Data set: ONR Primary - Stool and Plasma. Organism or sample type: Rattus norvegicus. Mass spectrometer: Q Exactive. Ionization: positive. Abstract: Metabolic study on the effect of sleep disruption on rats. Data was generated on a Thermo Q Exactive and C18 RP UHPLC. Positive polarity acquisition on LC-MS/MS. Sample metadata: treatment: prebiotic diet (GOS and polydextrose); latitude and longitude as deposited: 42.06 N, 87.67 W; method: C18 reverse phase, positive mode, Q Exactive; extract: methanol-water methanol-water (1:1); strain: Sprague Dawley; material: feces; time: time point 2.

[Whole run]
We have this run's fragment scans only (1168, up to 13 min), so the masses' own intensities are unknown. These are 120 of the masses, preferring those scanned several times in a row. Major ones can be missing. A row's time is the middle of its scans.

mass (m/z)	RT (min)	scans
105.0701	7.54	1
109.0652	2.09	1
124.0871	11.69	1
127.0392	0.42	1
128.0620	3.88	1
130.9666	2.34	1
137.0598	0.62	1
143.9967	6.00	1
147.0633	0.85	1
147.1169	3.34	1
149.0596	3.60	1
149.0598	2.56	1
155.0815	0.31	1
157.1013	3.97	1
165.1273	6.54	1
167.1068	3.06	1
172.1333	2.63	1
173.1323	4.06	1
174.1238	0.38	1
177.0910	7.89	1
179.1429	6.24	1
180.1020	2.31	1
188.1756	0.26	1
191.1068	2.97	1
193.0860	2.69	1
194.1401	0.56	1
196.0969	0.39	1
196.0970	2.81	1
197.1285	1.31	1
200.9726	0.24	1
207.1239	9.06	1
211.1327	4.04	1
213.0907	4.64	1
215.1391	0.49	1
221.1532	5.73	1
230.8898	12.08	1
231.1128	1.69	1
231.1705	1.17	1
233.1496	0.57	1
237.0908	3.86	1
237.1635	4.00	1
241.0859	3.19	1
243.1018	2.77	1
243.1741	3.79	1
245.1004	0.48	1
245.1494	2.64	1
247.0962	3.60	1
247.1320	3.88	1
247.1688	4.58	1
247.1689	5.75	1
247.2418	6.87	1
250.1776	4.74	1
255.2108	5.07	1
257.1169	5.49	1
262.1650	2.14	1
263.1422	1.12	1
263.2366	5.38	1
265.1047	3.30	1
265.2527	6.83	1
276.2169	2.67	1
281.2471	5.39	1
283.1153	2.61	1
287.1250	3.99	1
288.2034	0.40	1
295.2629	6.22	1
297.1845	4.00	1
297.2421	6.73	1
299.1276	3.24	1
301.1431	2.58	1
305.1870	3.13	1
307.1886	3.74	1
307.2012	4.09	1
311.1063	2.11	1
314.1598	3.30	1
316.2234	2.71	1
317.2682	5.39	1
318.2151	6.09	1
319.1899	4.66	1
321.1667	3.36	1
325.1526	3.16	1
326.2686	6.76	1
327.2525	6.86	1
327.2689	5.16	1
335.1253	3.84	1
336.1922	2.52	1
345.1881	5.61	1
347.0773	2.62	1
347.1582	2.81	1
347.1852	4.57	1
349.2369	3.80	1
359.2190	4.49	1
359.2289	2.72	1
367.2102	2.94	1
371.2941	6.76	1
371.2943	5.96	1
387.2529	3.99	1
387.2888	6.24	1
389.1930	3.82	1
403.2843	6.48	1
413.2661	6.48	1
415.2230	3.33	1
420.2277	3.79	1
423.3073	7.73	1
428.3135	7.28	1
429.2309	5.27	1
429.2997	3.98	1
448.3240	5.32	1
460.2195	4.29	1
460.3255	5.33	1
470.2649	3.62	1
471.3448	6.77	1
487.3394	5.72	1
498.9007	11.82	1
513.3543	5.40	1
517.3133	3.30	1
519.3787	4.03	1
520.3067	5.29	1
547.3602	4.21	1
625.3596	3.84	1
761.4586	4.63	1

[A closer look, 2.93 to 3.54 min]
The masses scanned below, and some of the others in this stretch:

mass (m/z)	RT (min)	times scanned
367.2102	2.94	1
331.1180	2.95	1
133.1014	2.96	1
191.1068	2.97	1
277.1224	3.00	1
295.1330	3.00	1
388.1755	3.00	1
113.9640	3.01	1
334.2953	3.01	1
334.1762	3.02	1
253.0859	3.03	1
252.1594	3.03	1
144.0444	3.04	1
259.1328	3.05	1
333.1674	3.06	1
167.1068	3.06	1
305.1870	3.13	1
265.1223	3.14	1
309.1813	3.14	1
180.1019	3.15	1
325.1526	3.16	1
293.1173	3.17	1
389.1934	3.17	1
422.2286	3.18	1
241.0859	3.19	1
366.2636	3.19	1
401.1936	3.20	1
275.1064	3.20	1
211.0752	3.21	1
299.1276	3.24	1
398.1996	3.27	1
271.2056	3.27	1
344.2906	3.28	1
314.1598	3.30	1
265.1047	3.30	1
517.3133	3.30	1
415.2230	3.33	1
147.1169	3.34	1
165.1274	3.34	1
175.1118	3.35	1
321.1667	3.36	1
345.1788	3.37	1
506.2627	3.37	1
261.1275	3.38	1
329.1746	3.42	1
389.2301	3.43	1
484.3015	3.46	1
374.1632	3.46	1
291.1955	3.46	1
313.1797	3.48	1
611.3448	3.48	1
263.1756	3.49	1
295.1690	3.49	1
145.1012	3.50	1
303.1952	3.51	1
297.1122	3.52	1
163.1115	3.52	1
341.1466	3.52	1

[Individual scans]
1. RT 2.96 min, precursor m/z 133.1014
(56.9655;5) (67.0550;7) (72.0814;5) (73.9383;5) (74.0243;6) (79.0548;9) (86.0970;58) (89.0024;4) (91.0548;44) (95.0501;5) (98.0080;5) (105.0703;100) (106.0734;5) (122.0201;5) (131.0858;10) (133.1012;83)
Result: Precursor loses C2H4 to 105.0703, C3H6 to 91.0548. Low-mass fragments fit 131.0858 C10H11+, 105.0703 C8H9+, 91.0548 C7H7+, 79.0548 C6H7+.

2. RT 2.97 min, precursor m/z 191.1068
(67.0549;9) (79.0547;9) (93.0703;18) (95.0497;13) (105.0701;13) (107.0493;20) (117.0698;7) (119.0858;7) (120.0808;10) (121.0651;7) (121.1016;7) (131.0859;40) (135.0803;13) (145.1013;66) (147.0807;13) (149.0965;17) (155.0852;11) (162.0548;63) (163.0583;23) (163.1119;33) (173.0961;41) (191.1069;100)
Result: Precursor loses H2O to 173.0961, CO to 163.1119, CH2O2 to 145.1013, C2H4O2 to 131.0859. Low-mass fragments fit 163.1119 C11H15O+, 149.0965 C10H13O+, 145.1013 C11H13+, 135.0803 C9H11O+, 131.0859 C10H11+, 121.1016 C9H13+, 121.0651 C8H9O+, 120.0808 C8H10N+, 119.0858 C9H11+, 117.0698 C9H9+, 107.0493 C7H7O+, 105.0701 C8H9+, 95.0497 C6H7O+, 93.0703 C7H9+, 79.0547 C6H7+, 67.0549 C5H7+.

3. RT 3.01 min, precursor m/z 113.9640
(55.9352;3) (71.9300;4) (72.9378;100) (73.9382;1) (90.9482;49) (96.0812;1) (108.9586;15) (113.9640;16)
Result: Likely iron adduct ion: FeC2H4NO+. (p = 0.97)

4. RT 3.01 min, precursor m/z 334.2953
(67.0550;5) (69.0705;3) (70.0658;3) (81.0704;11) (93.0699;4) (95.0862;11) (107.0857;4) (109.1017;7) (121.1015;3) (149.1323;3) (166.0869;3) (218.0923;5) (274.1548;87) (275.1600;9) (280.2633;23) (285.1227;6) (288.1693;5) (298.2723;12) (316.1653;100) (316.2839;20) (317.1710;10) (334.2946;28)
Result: Best ion formula, uncertain: C18H40NO4+. The call may need more than this one scan.

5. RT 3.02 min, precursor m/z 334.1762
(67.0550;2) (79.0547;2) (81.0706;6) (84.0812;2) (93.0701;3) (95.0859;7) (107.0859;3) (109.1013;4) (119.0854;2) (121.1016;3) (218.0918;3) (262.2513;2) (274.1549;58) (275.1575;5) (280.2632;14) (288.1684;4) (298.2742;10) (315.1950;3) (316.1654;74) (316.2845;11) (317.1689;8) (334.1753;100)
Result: Best ion formula, uncertain: C17H24N3O4+. (p = 0.54).
Peak assignments: 81.0706 C6H9+ | 93.0701 C7H9+ | 95.0859 C7H11+ | 109.1013 C8H13+ | 218.0918 C11H12N3O2+ | 274.1549 C15H20N3O2+ (C2H4O2 lost) | 316.1654 C17H22N3O3+ (H2O lost) | 334.1753 precursor

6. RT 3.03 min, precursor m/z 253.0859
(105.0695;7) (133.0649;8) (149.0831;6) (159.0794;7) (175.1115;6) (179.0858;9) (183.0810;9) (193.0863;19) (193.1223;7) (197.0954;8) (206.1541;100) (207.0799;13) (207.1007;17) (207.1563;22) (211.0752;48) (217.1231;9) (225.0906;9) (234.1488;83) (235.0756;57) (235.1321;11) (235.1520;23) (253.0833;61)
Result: Precursor loses H2O to 235.0756, C2H2O to 211.0752, CH2O2 to 207.0799. Low-mass fragments fit 105.0695 C8H9+.

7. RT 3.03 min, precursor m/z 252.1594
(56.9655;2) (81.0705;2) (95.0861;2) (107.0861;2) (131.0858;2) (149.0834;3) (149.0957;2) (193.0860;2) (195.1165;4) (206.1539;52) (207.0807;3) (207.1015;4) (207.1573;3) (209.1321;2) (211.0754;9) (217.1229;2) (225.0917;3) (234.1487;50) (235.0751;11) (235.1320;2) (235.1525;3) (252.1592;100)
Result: C14H22NO3+; most likely C14H21NO3 as [M+H]+. No structure assigned. (p = 0.89).
Peak assignments: 131.0858 C10H11+ | 206.1539 C13H20NO+ (CH2O2 lost) | 207.1015 C12H15O3+ (C2H7N lost) | 234.1487 C14H20NO2+ (H2O lost) | 252.1592 precursor
Possible structures for C14H21NO3 [M+H]+ (probability): CC(C)CC(NCCc1ccc(O)cc1)C(=O)O 10% | 8-(5-hydroxy-6-methyl-2-pyridinyl)octanoic acid, Cc1nc(CCCCCCCC(=O)O)ccc1O 6% | 2-[(2-hydroxy-2-phenylethyl)amino]-4-methylpentanoic acid, CC(C)CC(NCC(O)c1ccccc1)C(=O)O 5% | none of these 79%

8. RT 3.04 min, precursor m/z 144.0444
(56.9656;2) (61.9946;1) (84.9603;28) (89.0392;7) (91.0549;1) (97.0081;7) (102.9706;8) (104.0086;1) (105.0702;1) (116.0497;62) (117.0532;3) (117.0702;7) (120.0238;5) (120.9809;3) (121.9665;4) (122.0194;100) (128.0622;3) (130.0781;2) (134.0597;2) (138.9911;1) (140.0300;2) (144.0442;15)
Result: Composition C9H6NO+; not identified further. Some main peaks are unassigned, so the spectrum may be mixed.

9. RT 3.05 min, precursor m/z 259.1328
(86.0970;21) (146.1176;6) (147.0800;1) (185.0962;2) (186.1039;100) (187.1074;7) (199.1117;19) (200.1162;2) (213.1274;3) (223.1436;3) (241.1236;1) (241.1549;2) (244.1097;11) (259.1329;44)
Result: Precursor loses C2H4O2 to 199.1117. Low-mass fragments fit 86.0970 C5H12N+.

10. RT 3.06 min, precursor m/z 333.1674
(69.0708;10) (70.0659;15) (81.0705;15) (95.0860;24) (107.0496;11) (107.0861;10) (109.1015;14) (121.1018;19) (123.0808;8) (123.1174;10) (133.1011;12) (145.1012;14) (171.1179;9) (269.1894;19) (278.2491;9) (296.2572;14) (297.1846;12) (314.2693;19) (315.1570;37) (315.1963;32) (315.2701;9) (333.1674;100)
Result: Precursor loses H2O to 315.1570. Low-mass fragments fit 145.1012 C11H13+, 133.1011 C10H13+, 123.1174 C9H15+, 123.0808 C8H11O+, 121.1018 C9H13+, 109.1015 C8H13+, 107.0861 C8H11+, 107.0496 C7H7O+, 95.0860 C7H11+, 81.0705 C6H9+.

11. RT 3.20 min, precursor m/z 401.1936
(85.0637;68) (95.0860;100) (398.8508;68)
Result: Best ion formula, uncertain: C21H30NaO6+.

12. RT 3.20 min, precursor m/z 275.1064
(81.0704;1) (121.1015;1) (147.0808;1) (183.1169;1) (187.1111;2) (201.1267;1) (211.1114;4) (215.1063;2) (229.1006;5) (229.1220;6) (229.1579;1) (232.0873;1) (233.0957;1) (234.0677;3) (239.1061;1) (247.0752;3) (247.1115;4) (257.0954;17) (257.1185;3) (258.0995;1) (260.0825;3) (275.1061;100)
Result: Composition C19H15O2+; not identified further.

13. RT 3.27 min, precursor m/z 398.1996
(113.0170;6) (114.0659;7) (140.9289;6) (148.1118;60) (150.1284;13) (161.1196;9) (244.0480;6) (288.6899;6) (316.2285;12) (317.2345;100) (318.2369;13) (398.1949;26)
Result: Tentative formulas, best first: C20H32NO5S+, score 0.33. Low-mass fragments fit 150.1284 C10H16N+, 148.1118 C10H14N+, 114.0659 C4H8N3O+.

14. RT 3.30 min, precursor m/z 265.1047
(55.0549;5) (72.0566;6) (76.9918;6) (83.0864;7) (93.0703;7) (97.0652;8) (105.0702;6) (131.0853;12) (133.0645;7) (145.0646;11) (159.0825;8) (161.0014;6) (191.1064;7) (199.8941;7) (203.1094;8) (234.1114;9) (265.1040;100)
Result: Best ion formula, uncertain: C12H18NaO5+. This ion alone may not settle the call. (p = 0.54).
Peak assignments: 55.0549 C4H7+ | 83.0864 C6H11+ | 93.0703 C7H9+ | 97.0652 C6H9O+ | 105.0702 C8H9+ | 131.0853 C10H11+ | 133.0645 C9H9O+ | 145.0646 C10H9O+ | 191.1064 C12H15O2+ | 265.1040 precursor

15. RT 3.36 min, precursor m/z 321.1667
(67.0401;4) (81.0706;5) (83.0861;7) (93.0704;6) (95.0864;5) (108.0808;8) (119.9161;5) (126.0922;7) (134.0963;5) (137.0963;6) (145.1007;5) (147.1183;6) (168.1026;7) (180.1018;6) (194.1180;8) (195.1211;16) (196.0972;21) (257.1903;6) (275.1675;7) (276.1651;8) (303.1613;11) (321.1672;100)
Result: Low-mass fragments fit 168.1026 C9H14NO2+, 137.0963 C9H13O+, 134.0963 C9H12N+, 108.0808 C7H10N+, 93.0704 C7H9+, 83.0861 C6H11+, 81.0706 C6H9+.

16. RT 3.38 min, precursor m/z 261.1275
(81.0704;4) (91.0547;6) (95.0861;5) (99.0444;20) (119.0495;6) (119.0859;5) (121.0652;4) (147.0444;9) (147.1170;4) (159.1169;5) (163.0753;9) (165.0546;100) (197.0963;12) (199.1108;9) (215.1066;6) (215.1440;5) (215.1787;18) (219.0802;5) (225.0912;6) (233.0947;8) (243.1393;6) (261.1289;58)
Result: Likely calcium adduct ion: CaC13H21N2O+. (p = 0.53)

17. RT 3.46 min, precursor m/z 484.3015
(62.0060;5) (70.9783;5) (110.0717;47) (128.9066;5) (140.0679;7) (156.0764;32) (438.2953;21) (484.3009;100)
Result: C24H42N3O7+; most likely C24H41N3O7 as [M+H]+. No structure assigned. (p = 0.81). Likely class: Carboxylic acids and derivatives.
Peak assignments: 110.0717 C5H8N3+ | 156.0764 C6H10N3O2+ | 438.2953 C23H40N3O5+ (CH2O2 lost) | 484.3009 precursor
Possible structures for C24H41N3O7 [M+H]+ (probability): CC(CCCCCCCCCC(=O)NC(Cc1cnc[nH]1)C(=O)O)OC1OC(C)C(O)CC1O (in silico) 11% | none of these 89%

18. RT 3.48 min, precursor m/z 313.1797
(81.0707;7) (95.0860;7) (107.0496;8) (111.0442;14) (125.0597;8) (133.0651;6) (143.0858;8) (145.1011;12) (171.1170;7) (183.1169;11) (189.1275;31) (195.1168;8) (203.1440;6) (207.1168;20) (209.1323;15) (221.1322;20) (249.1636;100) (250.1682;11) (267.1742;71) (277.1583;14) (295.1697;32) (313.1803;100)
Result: Composition C20H25O3+; not identified further. (p = 1.00).
Peak assignments: 81.0707 C6H9+ | 95.0860 C7H11+ | 107.0496 C7H7O+ | 111.0442 C6H7O2+ | 125.0597 C7H9O2+ | 133.0651 C9H9O+ | 143.0858 C11H11+ | 145.1011 C11H13+ | 171.1170 C13H15+ | 183.1169 C14H15+ | 189.1275 C13H17O+ | 195.1168 C15H15+ | 203.1440 C14H19O+ | 207.1168 C16H15+ | 209.1323 C16H17+ | 221.1322 C17H17+ (C3H8O3 lost) | 249.1636 C19H21+ (CH2O2 + H2O lost) | 267.1742 C19H23O+ (CH2O2 lost) | 277.1583 C20H21O+ (2 H2O lost) | 295.1697 C20H23O2+ (H2O lost) | 313.1803 precursor

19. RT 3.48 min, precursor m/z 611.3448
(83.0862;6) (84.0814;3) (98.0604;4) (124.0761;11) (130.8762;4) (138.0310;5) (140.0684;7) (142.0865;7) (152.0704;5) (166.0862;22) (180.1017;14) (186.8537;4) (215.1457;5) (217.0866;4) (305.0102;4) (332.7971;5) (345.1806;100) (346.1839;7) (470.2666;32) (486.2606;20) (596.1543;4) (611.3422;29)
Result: C33H47N4O7+; most likely C33H46N4O7 as [M+H]+. No structure assigned. (p = 0.86). Likely class: Tetrapyrroles and derivatives.
Peak assignments: 83.0862 C6H11+ | 98.0604 C5H8NO+ | 124.0761 C7H10NO+ | 142.0865 C7H12NO2+ | 152.0704 C8H10NO2+ | 166.0862 C9H12NO2+ | 180.1017 C10H14NO2+ | 217.0866 C13H13O3+ | 345.1806 C19H25N2O4+ | 470.2666 C26H36N3O5+ | 486.2606 C26H36N3O6+ | 611.3422 precursor
Possible structures for C33H46N4O7 [M+H]+ (probability): CCC1C(C=C2NC(Cc3[nH]c(CC4NC(=O)C(C(C)O)=C4C)c(C)c3CCC(=O)O)=C(CCC(=O)O)C2C)NC(=O)C1C 9% | CCC1C(CC2=NC(Cc3[nH]c(CC4NC(=O)C(CCO)=C4C)c(C)c3CCC(=O)O)C(CCC(=O)O)=C2C)NC(=O)C1C (in silico) 7% | CCC1=C(C)C(Cc2[nH]c(Cc3[nH]c(CC4NC(=O)C(C)C4CCO)c(C)c3CCC(=O)O)c(CCC(=O)O)c2C)NC1=O (in silico) 4% | none of these 80%

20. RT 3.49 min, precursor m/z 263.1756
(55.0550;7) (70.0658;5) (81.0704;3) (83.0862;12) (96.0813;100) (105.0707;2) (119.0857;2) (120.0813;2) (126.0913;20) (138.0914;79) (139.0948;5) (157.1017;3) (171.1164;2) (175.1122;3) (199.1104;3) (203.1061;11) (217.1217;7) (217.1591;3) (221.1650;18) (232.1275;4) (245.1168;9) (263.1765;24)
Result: Best ion formula, uncertain: C15H23N2O2+. (p = 0.58).
Peak assignments: 55.0550 C4H7+ | 70.0658 C4H8N+ | 83.0862 C6H11+ | 96.0813 C6H10N+ | 126.0913 C7H12NO+ | 138.0914 C8H12NO+ | 203.1061 C13H15O2+ (C2H8N2 lost) | 217.1217 C14H17O2+ (CH6N2 lost) | 221.1650 C13H21N2O+ (C2H2O lost) | 263.1765 precursor

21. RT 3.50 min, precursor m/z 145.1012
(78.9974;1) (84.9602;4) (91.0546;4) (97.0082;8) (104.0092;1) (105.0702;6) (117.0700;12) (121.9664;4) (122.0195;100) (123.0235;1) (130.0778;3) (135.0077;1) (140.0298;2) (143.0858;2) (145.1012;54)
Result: Composition C11H13+; not identified further. This ion alone may not settle the call. Some main peaks are unassigned, so the spectrum may be mixed.

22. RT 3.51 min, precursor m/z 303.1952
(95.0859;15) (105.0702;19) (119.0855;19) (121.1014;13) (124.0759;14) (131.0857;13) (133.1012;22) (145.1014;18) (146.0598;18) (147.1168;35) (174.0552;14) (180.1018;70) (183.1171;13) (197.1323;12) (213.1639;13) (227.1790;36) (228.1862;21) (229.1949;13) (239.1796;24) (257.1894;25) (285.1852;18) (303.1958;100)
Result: Composition C19H27O3+; not identified further. (p = 1.00).
Peak assignments: 95.0859 C7H11+ | 105.0702 C8H9+ | 119.0855 C9H11+ | 121.1014 C9H13+ | 131.0857 C10H11+ | 133.1012 C10H13+ | 145.1014 C11H13+ | 147.1168 C11H15+ | 183.1171 C14H15+ | 197.1323 C15H17+ | 213.1639 C16H21+ (C3H6O3 lost) | 227.1790 C17H23+ (C2H4O3 lost) | 229.1949 C17H25+ (C2H2O3 lost) | 239.1796 C18H23+ (CH2O2 + H2O lost) | 285.1852 C19H25O2+ (H2O lost) | 303.1958 precursor

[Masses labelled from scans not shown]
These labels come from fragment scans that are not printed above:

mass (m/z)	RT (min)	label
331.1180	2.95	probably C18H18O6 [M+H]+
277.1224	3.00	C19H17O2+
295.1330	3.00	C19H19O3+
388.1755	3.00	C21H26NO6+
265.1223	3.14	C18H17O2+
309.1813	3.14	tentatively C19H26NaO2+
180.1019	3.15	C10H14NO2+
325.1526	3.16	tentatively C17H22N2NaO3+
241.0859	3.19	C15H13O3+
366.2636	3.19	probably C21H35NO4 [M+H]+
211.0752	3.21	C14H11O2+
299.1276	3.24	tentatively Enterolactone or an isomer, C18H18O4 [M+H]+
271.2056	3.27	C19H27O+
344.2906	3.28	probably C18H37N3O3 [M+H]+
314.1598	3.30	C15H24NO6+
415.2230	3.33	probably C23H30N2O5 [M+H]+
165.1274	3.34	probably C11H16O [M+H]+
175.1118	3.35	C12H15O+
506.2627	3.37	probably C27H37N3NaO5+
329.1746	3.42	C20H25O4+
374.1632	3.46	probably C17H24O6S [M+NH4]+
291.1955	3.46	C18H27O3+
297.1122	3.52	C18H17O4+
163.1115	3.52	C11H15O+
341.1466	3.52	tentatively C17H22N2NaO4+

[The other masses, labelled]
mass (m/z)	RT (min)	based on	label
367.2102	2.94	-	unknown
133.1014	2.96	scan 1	unknown
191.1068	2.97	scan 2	unknown
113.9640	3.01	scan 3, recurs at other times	probably an iron adduct ion (perhaps background, or a peak's tail)
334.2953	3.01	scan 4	tentatively C18H40NO4+
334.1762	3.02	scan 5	tentatively C17H24N3O4+
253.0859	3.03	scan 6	unknown
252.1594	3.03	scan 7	probably C14H21NO3 [M+H]+
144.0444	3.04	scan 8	probably C9H6NO+ (the spectrum may be mixed)
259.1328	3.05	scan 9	unknown
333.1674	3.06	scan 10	unknown
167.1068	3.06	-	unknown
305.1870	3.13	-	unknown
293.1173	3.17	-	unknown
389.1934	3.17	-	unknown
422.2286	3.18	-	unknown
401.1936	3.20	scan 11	tentatively C21H30NaO6+
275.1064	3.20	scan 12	probably C19H15O2+
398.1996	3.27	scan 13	unknown
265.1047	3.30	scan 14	tentatively C12H18NaO5+
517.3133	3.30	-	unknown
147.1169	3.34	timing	probably [M+H-H2O]+ of the molecule that gives 165.1274 (C11H16O)
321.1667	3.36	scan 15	unknown
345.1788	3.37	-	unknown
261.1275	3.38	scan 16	probably a calcium adduct ion
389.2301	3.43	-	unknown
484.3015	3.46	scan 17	probably C24H41N3O7 [M+H]+
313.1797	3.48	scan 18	C20H25O3+
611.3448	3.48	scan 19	probably C33H46N4O7 [M+H]+
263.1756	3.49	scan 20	tentatively C15H23N2O2+
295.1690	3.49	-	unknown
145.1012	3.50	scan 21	probably C11H13+ (the spectrum may be mixed)
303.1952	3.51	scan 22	C19H27O3+

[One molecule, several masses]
- At 3.34 min, 2 masses probably come from one molecule, C11H16O: 165.1274 [M+H]+ and 147.1169 [M+H-H2O]+.